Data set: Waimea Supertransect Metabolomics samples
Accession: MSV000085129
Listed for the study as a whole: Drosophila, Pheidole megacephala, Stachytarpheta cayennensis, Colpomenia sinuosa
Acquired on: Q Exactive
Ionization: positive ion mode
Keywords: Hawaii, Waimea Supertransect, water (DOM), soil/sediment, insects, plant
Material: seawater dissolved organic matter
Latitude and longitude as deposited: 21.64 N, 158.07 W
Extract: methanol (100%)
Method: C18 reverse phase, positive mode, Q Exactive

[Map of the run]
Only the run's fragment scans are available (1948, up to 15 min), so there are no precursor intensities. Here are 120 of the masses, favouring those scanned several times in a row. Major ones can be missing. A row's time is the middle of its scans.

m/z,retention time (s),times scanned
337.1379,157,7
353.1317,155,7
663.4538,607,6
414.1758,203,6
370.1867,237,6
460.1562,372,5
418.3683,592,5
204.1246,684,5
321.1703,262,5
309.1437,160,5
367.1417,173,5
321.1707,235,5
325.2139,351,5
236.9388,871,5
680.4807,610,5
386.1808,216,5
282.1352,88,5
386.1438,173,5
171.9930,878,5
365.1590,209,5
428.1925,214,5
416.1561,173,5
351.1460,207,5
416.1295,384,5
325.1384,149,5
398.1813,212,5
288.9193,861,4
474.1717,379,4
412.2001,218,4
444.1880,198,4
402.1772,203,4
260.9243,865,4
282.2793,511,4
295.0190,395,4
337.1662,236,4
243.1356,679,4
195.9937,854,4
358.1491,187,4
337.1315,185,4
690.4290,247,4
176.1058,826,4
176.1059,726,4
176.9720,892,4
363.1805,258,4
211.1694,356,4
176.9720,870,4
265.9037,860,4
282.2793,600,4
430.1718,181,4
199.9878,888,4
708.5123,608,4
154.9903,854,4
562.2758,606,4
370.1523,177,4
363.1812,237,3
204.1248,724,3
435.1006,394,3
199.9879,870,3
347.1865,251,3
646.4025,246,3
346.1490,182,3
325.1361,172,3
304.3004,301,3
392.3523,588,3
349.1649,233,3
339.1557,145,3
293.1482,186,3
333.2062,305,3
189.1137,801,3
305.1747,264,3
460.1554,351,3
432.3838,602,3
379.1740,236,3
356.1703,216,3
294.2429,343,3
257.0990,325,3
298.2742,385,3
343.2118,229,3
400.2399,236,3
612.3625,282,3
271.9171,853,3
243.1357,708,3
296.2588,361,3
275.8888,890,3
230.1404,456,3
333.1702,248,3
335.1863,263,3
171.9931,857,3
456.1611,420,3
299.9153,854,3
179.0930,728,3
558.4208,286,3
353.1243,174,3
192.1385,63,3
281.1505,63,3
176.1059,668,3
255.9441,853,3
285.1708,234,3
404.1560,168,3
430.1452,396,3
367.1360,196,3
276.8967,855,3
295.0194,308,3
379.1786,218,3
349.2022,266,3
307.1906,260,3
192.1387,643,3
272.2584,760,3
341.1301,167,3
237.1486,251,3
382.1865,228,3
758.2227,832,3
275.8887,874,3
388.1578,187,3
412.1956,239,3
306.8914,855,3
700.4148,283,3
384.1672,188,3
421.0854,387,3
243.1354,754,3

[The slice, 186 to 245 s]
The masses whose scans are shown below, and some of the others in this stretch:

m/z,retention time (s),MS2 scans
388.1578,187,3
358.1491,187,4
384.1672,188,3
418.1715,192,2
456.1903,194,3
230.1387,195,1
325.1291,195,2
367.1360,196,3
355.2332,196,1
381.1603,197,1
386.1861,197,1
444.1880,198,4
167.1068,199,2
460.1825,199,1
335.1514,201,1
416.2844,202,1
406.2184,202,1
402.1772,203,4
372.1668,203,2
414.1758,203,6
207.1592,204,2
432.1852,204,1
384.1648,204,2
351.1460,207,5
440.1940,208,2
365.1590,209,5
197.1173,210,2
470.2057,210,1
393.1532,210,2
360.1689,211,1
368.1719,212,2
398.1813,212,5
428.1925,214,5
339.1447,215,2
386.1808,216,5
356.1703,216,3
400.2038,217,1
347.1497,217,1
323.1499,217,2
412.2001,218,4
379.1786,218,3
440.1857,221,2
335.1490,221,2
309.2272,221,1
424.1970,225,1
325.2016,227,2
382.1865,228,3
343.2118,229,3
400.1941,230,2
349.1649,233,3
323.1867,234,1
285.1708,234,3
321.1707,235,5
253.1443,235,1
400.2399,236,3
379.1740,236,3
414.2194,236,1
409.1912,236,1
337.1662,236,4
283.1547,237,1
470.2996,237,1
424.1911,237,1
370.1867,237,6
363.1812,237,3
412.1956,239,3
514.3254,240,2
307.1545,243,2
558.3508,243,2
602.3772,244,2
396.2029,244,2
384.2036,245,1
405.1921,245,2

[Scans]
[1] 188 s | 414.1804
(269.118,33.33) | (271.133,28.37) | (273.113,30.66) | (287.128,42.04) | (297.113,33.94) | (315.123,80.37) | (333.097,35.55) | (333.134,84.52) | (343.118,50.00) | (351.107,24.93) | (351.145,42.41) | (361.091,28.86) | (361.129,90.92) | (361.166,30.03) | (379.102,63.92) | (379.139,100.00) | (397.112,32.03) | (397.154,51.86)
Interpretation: Likely metal adduct ion. Estimated probability 0.75.

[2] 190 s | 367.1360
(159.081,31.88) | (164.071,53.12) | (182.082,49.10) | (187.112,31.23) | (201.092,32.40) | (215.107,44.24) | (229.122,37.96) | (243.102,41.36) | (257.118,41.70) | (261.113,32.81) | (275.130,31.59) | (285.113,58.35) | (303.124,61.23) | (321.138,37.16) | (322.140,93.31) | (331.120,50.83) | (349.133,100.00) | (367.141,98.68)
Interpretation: Unassigned.

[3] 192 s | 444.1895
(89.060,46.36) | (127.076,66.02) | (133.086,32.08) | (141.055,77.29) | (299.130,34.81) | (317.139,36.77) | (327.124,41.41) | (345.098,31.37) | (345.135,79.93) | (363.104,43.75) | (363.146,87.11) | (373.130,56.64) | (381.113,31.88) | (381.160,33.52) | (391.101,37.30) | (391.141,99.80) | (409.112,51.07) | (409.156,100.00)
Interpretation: By mass alone: 133.086 C6H13O3+, 127.076 C7H11O2+, 89.060 C4H9O2+.

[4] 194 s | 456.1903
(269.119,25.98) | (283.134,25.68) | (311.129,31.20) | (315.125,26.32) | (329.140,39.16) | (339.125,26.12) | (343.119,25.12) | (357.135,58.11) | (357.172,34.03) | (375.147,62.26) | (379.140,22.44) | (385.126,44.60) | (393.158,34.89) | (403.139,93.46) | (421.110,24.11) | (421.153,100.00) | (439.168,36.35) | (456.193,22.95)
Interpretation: No confident match or formula.

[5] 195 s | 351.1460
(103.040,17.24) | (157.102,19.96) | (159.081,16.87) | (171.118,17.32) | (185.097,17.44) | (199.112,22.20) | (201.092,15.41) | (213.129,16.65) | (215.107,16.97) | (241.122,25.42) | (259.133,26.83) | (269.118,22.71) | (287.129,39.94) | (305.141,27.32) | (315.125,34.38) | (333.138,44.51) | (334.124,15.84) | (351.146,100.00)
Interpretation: Ion C18H23O7+, likely [M+H]+ of C18H22O7; structure open. Estimated probability 0.94.
Assigned peaks:
  103.040 C4H7O3+
  157.102 C12H13+
  159.081 C11H11O+
  171.118 C13H15+
  185.097 C13H13O+
  199.112 C14H15O+
  201.092 C13H13O2+
  213.129 C15H17O+
  215.107 C14H15O2+
  259.133 C16H19O3+
  269.118 C17H17O3+
  287.129 C17H19O4+
  305.141 C17H21O5+
  315.125 C18H19O5+
  351.146 precursor

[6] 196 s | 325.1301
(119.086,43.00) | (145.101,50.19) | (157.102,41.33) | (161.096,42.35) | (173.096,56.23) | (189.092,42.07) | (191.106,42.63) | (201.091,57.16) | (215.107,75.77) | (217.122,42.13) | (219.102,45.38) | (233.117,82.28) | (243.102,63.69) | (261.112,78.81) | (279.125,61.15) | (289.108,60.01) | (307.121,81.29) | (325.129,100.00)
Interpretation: The ion is C16H21O7+. Estimated probability 1.00.
Assigned peaks:
  119.086 C9H11+
  145.101 C11H13+
  157.102 C12H13+
  161.096 C11H13O+
  173.096 C12H13O+
  189.092 C12H13O2+
  201.091 C13H13O2+
  215.107 C14H15O2+
  243.102 C15H15O3+
  279.125 C15H19O5+
  289.108 C16H17O5+
  325.129 precursor

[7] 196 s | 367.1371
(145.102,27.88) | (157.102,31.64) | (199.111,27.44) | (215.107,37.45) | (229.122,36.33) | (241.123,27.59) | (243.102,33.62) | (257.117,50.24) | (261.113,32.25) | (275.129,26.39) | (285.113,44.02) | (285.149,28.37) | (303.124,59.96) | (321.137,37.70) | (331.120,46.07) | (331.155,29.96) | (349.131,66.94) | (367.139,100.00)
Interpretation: Ion C18H23O8+, likely [M+H]+ of C18H22O8; structure open. Estimated probability 0.87.
Assigned peaks:
  145.102 C11H13+
  157.102 C12H13+
  215.107 C14H15O2+
  241.123 C16H17O2+
  243.102 C15H15O3+
  261.113 C15H17O4+
  275.129 C16H19O4+
  285.113 C17H17O4+
  303.124 C17H19O5+
  331.120 C18H19O6+
  349.131 C18H21O7+
  367.139 precursor

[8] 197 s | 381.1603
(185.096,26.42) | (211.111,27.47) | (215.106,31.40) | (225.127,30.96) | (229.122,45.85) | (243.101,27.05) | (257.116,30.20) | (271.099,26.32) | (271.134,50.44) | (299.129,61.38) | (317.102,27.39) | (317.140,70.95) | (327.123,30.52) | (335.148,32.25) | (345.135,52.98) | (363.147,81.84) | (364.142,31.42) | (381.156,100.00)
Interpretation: Likely calcium adduct ion: CaC13H31N3O5S+. Estimated probability 0.74.

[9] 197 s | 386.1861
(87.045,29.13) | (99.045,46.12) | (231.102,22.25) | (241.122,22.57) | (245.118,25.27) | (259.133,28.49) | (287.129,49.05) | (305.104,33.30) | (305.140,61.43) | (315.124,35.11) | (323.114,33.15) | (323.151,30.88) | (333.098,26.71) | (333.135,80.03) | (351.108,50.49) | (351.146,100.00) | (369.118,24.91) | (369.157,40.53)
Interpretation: Likely calcium adduct ion: CaC17H32NO6+. Estimated probability 0.66.

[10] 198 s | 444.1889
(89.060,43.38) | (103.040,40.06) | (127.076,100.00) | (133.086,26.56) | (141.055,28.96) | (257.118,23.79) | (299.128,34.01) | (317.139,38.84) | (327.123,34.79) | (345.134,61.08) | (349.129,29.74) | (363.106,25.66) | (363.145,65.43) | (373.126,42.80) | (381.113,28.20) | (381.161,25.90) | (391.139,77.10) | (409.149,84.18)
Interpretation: Ion C20H30NO10+, likely [M+NH4]+ of C20H26O10; structure open. Estimated probability 0.90.
Assigned peaks:
  89.060 C4H9O2+
  103.040 C4H7O3+
  127.076 C7H11O2+
  133.086 C6H13O3+
  141.055 C7H9O3+
  299.128 C18H19O4+
  317.139 C18H21O5+
  327.123 C19H19O5+
  345.134 C19H21O6+
  349.129 C18H21O7+
  363.145 C19H23O7+
  391.139 C20H23O8+

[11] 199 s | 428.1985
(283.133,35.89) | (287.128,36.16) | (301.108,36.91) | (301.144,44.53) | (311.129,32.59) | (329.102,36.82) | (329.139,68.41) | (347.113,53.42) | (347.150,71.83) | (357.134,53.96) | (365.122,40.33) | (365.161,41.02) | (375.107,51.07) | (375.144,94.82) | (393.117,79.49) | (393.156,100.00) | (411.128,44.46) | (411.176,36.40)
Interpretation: Likely calcium adduct ion: CaC14H36N4O6S+. Estimated probability 0.60.

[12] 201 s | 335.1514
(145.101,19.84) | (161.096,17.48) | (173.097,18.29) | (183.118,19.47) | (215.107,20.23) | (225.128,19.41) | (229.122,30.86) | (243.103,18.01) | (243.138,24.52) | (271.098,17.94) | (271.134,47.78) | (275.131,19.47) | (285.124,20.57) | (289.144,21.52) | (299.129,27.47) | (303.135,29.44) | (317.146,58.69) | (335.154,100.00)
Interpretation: Precursor loses C2H4O2 to 275.131.

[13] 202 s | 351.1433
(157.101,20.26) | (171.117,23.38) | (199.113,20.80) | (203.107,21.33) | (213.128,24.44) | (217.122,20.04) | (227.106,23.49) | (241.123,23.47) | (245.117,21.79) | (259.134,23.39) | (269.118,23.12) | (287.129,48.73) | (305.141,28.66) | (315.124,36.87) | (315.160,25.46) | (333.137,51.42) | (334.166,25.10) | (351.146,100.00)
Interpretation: Ion formula probably C18H23O7+. Estimated probability 0.60.
Assigned peaks:
  157.101 C12H13+
  171.117 C13H15+
  199.113 C14H15O+
  203.107 C13H15O2+
  213.128 C15H17O+
  241.123 C16H17O2+
  259.134 C16H19O3+
  269.118 C17H17O3+
  287.129 C17H19O4+
  315.124 C18H19O5+
  351.146 precursor

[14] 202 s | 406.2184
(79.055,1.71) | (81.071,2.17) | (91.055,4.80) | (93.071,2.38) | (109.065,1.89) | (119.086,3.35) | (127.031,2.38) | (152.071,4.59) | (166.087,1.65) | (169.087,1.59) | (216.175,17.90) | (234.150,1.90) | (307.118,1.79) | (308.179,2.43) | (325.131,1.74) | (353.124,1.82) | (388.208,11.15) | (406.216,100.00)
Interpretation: Formula candidates: C19H37NO4PS+ 0.08. By mass alone: 119.086 C9H11+, 109.065 C7H9O+, 93.071 C7H9+, 91.055 C7H7+, 81.071 C6H9+, 79.055 C6H7+.

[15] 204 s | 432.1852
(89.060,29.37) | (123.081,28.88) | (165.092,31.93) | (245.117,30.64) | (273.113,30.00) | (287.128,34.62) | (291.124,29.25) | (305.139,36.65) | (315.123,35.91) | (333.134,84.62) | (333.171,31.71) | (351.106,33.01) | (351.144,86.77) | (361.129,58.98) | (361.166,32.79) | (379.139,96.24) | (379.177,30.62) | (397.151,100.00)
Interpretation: Ion C19H30NO10+, likely [M+NH4]+ of C19H26O10; structure open. Estimated probability 0.88.
Assigned peaks:
  89.060 C4H9O2+
  123.081 C8H11O+
  165.092 C10H13O2+
  273.113 C16H17O4+
  287.128 C17H19O4+
  291.124 C16H19O5+
  305.139 C17H21O5+
  315.123 C18H19O5+
  333.134 C18H21O6+
  351.144 C18H23O7+
  361.129 C19H21O7+
  379.139 C19H23O8+
  397.151 C19H25O9+

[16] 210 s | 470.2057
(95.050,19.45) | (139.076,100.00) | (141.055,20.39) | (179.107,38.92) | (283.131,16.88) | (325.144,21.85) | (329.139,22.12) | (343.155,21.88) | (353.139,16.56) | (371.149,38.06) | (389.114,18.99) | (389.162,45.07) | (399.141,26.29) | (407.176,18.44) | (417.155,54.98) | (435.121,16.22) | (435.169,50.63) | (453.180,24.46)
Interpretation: Precursor loses NH3 to 453.180, H2O + NH3 to 435.169. By mass alone: 141.055 C7H9O3+, 95.050 C6H7O+.

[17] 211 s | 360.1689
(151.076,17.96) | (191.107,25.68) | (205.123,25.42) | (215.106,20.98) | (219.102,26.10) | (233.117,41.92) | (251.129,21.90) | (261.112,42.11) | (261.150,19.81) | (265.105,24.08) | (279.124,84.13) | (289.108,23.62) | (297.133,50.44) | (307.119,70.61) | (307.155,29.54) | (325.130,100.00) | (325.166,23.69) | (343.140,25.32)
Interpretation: No annotation.

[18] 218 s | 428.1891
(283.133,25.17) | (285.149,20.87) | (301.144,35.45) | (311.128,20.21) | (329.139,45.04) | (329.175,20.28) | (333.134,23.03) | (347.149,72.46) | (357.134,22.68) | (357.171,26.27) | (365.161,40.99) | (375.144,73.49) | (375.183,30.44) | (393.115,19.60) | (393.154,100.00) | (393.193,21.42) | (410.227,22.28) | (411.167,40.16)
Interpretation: Ion C20H30NO9+, likely [M+NH4]+ of C20H26O9; structure open. Estimated probability 0.96.
Assigned peaks:
  283.133 C18H19O3+
  285.149 C18H21O3+
  301.144 C18H21O4+
  311.128 C19H19O4+
  329.139 C19H21O5+
  333.134 C18H21O6+
  347.149 C19H23O6+
  357.134 C20H21O6+
  365.161 C19H25O7+
  375.144 C20H23O7+
  411.167 C20H27O9+

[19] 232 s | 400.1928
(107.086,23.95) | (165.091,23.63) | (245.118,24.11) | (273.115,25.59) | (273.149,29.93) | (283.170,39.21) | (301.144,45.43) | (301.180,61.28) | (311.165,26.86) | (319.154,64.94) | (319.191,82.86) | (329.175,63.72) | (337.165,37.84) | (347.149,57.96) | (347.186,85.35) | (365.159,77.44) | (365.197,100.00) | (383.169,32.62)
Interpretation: By mass alone: 107.086 C8H11+.

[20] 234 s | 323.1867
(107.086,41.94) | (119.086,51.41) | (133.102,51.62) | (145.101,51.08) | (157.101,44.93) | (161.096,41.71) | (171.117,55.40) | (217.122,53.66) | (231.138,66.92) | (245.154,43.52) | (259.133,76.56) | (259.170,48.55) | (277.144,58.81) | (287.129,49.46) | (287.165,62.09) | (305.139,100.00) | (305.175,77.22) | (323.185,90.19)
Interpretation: Ion C18H27O5+, likely [M+H]+ of C18H26O5; structure open. Estimated probability 0.71.
Assigned peaks:
  107.086 C8H11+
  119.086 C9H11+
  133.102 C10H13+
  145.101 C11H13+
  157.101 C12H13+
  161.096 C11H13O+
  171.117 C13H15+
  217.122 C14H17O2+
  231.138 C15H19O2+
  245.154 C16H21O2+
  259.133 C16H19O3+
  259.170 C17H23O2+
  277.144 C16H21O4+
  287.165 C18H23O3+
  305.175 C18H25O4+
  323.185 precursor

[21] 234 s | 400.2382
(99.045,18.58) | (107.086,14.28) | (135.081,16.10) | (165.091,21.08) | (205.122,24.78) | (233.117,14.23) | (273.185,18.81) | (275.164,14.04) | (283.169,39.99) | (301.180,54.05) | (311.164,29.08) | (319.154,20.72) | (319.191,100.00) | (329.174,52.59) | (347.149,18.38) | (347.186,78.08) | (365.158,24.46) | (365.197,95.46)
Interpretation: By mass alone: 107.086 C8H11+, 99.045 C5H7O2+.

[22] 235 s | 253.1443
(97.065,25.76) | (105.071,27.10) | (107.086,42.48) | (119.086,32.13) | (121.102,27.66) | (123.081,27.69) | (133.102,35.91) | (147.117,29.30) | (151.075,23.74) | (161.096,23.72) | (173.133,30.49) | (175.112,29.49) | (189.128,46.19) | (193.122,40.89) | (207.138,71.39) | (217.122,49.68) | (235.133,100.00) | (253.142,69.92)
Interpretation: Precursor loses C5H8O4 to 121.102, C6H10O4 to 107.086. By mass alone: 173.133 C13H17+, 147.117 C11H15+, 133.102 C10H13+, 121.102 C9H13+, 119.086 C9H11+, 107.086 C8H11+, 105.071 C8H9+, 97.065 C6H9O+.

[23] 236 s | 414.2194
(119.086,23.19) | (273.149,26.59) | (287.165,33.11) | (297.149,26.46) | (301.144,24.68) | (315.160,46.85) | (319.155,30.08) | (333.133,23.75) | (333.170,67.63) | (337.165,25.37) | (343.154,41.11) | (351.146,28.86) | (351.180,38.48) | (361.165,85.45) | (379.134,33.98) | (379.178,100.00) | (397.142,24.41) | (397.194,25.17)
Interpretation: Precursor loses NH3 to 397.194. By mass alone: 119.086 C9H11+.

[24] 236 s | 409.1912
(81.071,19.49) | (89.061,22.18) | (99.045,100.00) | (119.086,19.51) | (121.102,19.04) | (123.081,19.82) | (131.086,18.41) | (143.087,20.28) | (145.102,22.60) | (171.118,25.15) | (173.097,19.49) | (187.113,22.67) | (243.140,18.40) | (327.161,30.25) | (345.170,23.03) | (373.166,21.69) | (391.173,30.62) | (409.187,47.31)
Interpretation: By mass alone: 171.118 C13H15+, 145.102 C11H13+, 143.087 C11H11+, 131.086 C10H11+, 123.081 C8H11O+, 121.102 C9H13+, 119.086 C9H11+, 99.045 C5H7O2+, 89.061 C4H9O2+, 81.071 C6H9+.

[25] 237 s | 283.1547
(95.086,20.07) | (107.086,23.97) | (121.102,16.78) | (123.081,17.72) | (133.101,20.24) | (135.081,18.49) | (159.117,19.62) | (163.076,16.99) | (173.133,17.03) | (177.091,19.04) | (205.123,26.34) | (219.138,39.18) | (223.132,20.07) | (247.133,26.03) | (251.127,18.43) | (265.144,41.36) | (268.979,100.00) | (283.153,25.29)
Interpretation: Ion C15H23O5+, likely [M+H]+ of C15H22O5; structure open. Estimated probability 0.84.
Assigned peaks:
  95.086 C7H11+
  107.086 C8H11+
  121.102 C9H13+
  123.081 C8H11O+
  133.101 C10H13+
  135.081 C9H11O+
  159.117 C12H15+
  163.076 C10H11O2+
  173.133 C13H17+
  177.091 C11H13O2+
  205.123 C13H17O2+
  247.133 C15H19O3+
  265.144 C15H21O4+
  283.153 precursor

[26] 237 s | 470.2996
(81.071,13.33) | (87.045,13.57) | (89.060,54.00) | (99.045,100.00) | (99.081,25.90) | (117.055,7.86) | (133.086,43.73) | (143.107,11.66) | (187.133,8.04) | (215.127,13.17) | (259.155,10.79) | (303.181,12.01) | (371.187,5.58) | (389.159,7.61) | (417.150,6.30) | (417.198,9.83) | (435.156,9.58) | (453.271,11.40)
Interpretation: By mass alone: 117.055 C5H9O3+, 99.081 C6H11O+, 99.045 C5H7O2+, 89.060 C4H9O2+, 87.045 C4H7O2+, 81.071 C6H9+.

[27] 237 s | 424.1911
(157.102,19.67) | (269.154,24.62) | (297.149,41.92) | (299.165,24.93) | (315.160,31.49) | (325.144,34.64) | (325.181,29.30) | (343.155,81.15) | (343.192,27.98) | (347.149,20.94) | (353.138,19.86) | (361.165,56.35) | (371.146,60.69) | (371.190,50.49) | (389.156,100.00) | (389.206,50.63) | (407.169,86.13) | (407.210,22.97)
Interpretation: Precursor loses H2O + NH3 to 389.156. By mass alone: 157.102 C12H13+.

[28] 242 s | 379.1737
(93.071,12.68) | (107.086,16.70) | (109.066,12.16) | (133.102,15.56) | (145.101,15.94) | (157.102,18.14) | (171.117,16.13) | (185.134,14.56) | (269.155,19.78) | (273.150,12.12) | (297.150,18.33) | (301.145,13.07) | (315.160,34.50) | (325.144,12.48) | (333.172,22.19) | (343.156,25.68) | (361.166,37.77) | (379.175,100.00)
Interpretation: Ion C20H27O7+, likely [M+H]+ of C20H26O7; structure open. This scan alone may not settle the call. Estimated probability 0.84.
Assigned peaks:
  93.071 C7H9+
  107.086 C8H11+
  109.066 C7H9O+
  133.102 C10H13+
  145.101 C11H13+
  157.102 C12H13+
  171.117 C13H15+
  185.134 C14H17+
  269.155 C18H21O2+
  273.150 C17H21O3+
  297.150 C19H21O3+
  301.145 C18H21O4+
  315.160 C19H23O4+
  325.144 C20H21O4+
  333.172 C19H25O5+
  343.156 C20H23O5+
  361.166 C20H25O6+
  379.175 precursor

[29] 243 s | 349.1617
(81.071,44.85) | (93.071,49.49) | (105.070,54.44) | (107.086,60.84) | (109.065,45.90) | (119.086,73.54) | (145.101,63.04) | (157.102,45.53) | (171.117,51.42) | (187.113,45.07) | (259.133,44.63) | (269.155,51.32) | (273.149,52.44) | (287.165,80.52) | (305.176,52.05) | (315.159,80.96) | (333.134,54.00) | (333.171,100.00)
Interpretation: Ion formula probably C17H26NaO6+. Another ion of the same compound would help confirm this. Estimated probability 0.65.
Assigned peaks:
  81.071 C6H9+
  93.071 C7H9+
  105.070 C8H9+
  107.086 C8H11+
  109.065 C7H9O+
  119.086 C9H11+
  145.101 C11H13+
  157.102 C12H13+
  171.117 C13H15+
  187.113 C13H15O+
  259.133 C16H19O3+
  273.149 C17H21O3+
  333.134 C16H22NaO6+

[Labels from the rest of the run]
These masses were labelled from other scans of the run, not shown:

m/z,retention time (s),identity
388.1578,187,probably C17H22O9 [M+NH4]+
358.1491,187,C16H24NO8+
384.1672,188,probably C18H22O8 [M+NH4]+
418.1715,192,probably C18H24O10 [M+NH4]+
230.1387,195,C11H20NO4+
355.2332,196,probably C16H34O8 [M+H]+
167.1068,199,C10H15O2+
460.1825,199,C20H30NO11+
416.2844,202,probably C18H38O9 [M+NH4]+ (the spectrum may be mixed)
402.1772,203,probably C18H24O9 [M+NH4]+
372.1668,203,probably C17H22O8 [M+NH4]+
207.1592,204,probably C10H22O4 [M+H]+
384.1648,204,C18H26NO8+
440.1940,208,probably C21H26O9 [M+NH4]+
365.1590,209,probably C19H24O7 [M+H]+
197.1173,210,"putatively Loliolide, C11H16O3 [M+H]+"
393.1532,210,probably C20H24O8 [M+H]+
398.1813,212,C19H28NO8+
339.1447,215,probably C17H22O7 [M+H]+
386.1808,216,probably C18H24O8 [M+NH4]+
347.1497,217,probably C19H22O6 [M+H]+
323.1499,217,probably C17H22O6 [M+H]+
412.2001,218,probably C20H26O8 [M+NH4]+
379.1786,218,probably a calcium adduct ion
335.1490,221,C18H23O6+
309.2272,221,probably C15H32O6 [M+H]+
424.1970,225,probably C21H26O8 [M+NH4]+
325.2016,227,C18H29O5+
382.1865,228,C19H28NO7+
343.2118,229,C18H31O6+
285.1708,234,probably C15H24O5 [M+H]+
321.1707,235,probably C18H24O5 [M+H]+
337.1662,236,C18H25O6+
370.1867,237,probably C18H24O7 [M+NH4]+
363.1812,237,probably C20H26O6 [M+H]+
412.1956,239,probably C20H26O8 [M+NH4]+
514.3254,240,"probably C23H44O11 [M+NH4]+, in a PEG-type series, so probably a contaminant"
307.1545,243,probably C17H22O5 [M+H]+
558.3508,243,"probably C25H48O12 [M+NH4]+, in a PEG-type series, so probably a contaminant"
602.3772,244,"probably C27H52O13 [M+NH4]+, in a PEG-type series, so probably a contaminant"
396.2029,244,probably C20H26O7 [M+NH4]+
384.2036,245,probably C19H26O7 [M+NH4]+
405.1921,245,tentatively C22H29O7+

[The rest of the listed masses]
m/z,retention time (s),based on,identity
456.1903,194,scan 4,unknown
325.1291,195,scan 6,C16H21O7+
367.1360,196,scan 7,probably C18H22O8 [M+H]+
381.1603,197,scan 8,probably a calcium adduct ion
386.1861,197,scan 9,probably a calcium adduct ion
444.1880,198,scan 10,probably C20H26O10 [M+NH4]+
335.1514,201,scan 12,unknown
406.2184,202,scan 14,unknown
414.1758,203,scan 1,probably a metal adduct ion
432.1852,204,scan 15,probably C19H26O10 [M+NH4]+
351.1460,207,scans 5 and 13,probably C18H22O7 [M+H]+
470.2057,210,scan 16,unknown
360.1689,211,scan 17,unknown
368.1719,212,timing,probably [M+NH4]+ of the molecule that gives 351.1460 (C18H22O7)
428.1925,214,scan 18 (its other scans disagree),probably C20H26O9 [M+NH4]+
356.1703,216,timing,probably [M+NH4]+ of the molecule that gives 339.1447 (C17H22O7)
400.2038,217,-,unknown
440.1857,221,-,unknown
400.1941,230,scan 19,unknown
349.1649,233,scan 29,tentatively C17H26NaO6+
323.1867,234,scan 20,probably C18H26O5 [M+H]+
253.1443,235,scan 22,unknown
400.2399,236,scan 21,unknown
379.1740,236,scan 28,probably C20H26O7 [M+H]+
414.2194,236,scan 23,unknown
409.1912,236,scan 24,unknown
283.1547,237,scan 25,probably C15H22O5 [M+H]+
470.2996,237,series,"probably a PEG-type polymer or detergent, in a series with steps of C2H4O"
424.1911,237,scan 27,unknown

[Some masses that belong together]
- At 207 s, 2 masses probably come from one molecule, C18H22O7: 351.1460 [M+H]+ and 368.1719 [M+NH4]+.
- At 215 s, 2 masses probably come from one molecule, C17H22O7: 339.1447 [M+H]+ and 356.1703 [M+NH4]+.